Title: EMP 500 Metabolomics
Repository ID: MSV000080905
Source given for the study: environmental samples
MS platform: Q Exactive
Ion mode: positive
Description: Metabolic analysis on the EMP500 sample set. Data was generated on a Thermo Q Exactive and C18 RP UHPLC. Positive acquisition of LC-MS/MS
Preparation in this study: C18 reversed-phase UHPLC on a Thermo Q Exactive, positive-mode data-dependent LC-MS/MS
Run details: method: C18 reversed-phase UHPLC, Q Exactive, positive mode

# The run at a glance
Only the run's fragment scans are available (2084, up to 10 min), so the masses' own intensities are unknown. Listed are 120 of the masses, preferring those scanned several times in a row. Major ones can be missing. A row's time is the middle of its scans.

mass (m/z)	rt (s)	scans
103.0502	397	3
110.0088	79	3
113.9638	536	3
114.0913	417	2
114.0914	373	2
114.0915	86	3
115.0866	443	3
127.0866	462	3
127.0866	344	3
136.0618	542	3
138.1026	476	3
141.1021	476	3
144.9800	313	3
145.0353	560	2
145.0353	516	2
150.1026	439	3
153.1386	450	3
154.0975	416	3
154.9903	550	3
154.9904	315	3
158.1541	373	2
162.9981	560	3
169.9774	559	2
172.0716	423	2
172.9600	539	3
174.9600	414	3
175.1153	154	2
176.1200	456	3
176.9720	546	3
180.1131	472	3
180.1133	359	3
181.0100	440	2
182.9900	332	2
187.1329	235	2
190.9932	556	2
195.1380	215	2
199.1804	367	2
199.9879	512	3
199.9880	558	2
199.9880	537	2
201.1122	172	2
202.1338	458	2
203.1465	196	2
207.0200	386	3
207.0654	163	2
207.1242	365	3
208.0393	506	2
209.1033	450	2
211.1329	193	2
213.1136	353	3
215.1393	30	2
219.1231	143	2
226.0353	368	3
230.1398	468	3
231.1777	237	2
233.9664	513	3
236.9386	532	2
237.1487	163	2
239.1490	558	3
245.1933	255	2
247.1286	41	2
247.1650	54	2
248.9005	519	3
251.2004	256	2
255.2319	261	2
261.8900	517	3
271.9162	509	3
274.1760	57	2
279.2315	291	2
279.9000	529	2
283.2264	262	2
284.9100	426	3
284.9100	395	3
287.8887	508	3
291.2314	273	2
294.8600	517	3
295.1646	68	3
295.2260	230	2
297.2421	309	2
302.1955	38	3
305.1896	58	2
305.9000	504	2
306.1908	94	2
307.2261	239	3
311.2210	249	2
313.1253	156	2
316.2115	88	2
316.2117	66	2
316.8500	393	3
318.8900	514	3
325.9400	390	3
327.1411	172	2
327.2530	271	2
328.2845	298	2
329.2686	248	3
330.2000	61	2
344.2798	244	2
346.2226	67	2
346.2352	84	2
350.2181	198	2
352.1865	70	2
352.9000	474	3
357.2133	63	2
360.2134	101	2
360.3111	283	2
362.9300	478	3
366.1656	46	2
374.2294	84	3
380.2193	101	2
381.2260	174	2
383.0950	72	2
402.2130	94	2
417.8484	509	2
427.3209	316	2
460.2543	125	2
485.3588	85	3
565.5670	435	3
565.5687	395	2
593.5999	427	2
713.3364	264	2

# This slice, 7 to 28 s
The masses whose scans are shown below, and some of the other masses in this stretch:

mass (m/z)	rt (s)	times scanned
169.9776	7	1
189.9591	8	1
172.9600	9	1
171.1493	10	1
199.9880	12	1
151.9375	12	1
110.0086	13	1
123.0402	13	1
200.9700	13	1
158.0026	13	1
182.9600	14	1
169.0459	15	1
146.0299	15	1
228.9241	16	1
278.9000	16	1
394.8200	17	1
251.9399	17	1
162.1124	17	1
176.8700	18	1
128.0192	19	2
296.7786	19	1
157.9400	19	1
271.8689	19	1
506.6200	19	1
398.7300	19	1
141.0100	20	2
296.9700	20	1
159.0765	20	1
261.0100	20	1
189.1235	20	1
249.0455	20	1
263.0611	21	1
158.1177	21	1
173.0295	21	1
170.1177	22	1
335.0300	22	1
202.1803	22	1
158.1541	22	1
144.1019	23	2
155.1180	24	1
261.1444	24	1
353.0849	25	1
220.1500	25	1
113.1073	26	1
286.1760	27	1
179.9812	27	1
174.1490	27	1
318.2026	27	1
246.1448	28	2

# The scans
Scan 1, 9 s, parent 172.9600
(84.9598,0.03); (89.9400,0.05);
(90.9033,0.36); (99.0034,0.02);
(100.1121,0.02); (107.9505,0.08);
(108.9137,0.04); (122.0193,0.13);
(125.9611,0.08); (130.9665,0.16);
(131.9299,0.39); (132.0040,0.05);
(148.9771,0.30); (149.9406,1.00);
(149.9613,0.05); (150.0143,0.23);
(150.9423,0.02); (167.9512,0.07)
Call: Likely inorganic or metal-containing ion.

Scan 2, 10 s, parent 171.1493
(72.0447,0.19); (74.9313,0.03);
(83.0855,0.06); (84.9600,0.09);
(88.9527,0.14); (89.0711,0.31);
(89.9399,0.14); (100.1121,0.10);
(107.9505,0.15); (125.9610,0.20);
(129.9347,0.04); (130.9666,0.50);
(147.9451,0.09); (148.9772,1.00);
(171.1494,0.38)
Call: Tentative composition C9H19N2O+. Much of the strong signal is not assigned to this ion.

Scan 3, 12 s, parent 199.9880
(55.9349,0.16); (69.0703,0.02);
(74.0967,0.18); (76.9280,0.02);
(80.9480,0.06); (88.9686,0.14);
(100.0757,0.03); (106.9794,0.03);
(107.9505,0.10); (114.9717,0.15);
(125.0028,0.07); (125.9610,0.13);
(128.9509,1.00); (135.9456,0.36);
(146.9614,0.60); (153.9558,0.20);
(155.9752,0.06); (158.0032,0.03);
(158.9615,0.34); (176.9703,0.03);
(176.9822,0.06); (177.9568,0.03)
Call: Likely inorganic or metal-containing ion.

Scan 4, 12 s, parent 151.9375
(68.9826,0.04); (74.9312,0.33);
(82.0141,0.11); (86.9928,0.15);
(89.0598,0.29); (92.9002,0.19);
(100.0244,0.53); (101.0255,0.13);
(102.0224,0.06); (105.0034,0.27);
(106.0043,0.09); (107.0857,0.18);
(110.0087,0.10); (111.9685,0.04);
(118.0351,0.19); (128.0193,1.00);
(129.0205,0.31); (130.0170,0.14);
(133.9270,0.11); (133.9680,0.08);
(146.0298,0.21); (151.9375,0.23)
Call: Precursor loses H2O to 133.9270.

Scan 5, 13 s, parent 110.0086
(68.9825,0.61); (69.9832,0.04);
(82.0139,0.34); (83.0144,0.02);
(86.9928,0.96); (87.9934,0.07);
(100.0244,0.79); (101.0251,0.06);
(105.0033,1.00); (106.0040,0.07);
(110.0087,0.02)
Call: Likely magnesium adduct ion: MgC3H4NO2+.

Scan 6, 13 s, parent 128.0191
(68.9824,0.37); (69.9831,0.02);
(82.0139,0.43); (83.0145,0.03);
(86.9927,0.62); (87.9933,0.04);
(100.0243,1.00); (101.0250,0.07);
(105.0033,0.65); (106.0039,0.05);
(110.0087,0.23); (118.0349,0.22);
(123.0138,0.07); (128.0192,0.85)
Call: Likely magnesium adduct ion: MgC3H6NO3+.

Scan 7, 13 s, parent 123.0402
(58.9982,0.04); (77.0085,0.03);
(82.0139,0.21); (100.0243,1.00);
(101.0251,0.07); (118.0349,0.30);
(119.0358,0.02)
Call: Likely magnesium adduct ion: MgC4H7N2O+.

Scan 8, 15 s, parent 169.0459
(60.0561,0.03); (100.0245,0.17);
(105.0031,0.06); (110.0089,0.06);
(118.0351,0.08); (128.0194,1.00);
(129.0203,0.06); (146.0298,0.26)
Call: Likely magnesium adduct ion: MgC5H9N2O3+.

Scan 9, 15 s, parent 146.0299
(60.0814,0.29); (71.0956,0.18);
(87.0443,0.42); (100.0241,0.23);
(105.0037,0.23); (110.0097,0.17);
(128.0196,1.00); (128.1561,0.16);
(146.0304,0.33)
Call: Likely magnesium adduct ion: MgC3H8NO4+.

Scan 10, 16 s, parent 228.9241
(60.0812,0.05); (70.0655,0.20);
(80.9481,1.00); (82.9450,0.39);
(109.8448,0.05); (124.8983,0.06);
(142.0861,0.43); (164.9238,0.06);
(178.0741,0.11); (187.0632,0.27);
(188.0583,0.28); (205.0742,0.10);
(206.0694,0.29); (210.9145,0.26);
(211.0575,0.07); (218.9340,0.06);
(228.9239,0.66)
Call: Likely salt cluster ion: C2H5O5ClNa2K+.

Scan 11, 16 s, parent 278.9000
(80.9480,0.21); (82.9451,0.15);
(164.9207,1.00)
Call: Likely inorganic or metal-containing ion.

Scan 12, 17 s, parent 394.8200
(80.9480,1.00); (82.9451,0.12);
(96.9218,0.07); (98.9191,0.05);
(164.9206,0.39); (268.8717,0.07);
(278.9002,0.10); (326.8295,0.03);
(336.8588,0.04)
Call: Likely inorganic or metal-containing ion.

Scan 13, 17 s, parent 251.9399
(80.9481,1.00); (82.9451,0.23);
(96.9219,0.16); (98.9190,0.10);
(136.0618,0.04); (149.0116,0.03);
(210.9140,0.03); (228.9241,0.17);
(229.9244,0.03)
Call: Likely inorganic or metal-containing ion.

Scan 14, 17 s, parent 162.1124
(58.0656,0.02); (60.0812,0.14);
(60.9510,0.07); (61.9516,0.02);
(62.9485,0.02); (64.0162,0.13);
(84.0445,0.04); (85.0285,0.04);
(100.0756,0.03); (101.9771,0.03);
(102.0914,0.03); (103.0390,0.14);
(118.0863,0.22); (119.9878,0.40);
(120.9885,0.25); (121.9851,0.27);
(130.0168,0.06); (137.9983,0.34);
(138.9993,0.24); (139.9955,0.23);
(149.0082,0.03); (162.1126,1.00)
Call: Precursor loses C3H9N to 103.0390. Composition C7H16NO3+; not identified further. Much of the strong signal is not assigned to this ion.

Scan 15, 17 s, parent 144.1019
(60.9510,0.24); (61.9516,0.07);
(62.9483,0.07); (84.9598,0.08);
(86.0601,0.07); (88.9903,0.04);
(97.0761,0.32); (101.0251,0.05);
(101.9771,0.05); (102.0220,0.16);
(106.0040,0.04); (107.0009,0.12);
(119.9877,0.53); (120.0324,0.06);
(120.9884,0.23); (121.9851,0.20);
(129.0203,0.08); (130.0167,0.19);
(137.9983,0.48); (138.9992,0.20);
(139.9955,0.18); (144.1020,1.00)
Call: Tentative composition C7H14NO2+. Much of the strong signal is not assigned to this ion.

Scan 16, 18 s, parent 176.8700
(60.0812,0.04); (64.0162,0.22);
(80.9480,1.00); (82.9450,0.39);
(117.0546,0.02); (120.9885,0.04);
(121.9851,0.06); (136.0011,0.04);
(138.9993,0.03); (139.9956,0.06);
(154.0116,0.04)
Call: Likely inorganic or metal-containing ion. This scan alone may not settle the call.

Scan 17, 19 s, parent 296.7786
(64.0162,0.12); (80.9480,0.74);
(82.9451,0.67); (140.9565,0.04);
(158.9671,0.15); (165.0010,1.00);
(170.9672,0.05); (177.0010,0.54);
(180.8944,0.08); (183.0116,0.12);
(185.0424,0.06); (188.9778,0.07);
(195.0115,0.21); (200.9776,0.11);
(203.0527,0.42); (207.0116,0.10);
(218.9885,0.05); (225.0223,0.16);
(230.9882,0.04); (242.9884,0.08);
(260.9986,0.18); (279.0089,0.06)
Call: Likely inorganic or metal-containing ion. This scan alone may not settle the call.

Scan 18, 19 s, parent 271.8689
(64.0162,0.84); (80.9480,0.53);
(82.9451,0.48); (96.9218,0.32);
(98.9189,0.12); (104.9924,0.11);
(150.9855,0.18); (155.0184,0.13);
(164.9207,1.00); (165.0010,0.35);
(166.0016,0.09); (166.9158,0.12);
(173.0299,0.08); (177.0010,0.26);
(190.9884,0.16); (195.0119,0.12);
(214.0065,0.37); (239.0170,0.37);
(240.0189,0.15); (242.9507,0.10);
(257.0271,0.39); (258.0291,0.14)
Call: Likely inorganic or metal-containing ion.

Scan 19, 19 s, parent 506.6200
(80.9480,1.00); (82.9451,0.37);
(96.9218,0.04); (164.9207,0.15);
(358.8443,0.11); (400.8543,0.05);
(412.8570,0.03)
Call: Likely inorganic or metal-containing ion.

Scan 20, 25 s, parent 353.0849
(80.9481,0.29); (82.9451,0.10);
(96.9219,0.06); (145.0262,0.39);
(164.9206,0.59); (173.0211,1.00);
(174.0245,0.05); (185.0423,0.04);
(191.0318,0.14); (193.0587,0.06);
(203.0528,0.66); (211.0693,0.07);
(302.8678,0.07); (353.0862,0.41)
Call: Precursor loses C6H10O5 to 191.0318, C6H12O6 to 173.0211. Tentative composition C14H18NaO9+. This ion alone may not settle the call.

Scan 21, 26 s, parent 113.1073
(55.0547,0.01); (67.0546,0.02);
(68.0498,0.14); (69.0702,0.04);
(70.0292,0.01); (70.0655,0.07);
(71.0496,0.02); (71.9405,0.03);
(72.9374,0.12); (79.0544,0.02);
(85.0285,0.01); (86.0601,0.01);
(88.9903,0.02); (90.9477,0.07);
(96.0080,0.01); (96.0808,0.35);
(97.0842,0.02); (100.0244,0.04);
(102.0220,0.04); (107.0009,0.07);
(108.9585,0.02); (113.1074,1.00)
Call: C6H13N2+; most likely C6H12N2 as [M+H]+. No structure assigned.

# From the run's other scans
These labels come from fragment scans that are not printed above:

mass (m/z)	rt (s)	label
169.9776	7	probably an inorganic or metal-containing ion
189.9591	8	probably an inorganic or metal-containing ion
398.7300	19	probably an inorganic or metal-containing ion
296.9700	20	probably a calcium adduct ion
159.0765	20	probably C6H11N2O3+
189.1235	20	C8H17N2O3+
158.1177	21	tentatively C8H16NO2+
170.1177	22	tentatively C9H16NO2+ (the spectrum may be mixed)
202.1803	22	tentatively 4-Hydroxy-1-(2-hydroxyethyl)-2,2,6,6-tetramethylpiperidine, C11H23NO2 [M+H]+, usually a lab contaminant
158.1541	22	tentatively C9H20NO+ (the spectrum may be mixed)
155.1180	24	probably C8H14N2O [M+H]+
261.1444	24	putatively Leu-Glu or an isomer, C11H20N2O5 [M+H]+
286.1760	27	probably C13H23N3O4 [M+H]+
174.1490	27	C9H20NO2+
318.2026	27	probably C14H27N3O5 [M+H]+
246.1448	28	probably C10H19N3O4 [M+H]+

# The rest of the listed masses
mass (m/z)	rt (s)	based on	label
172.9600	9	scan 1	probably an inorganic or metal-containing ion
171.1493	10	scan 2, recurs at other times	tentatively C9H19N2O+ (the spectrum may be mixed) (perhaps background, or a peak's tail)
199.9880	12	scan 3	probably an inorganic or metal-containing ion
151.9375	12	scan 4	unknown
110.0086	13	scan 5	probably a magnesium adduct ion
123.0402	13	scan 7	probably a magnesium adduct ion
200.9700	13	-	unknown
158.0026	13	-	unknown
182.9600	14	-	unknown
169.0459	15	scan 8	probably a magnesium adduct ion
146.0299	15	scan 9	probably a magnesium adduct ion
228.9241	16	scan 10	probably a salt cluster ion
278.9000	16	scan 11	probably an inorganic or metal-containing ion
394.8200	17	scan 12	probably an inorganic or metal-containing ion
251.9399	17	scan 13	probably an inorganic or metal-containing ion
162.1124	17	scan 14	probably C7H16NO3+ (the spectrum may be mixed)
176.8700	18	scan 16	probably an inorganic or metal-containing ion
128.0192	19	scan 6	probably a magnesium adduct ion
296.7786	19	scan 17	probably an inorganic or metal-containing ion
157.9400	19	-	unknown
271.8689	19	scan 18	probably an inorganic or metal-containing ion
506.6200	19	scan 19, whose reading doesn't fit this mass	unknown
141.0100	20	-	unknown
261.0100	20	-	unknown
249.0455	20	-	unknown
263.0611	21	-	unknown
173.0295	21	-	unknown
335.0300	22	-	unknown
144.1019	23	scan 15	tentatively C7H14NO2+ (the spectrum may be mixed)
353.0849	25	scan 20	tentatively C14H18NaO9+
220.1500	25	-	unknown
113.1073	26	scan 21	probably C6H12N2 [M+H]+
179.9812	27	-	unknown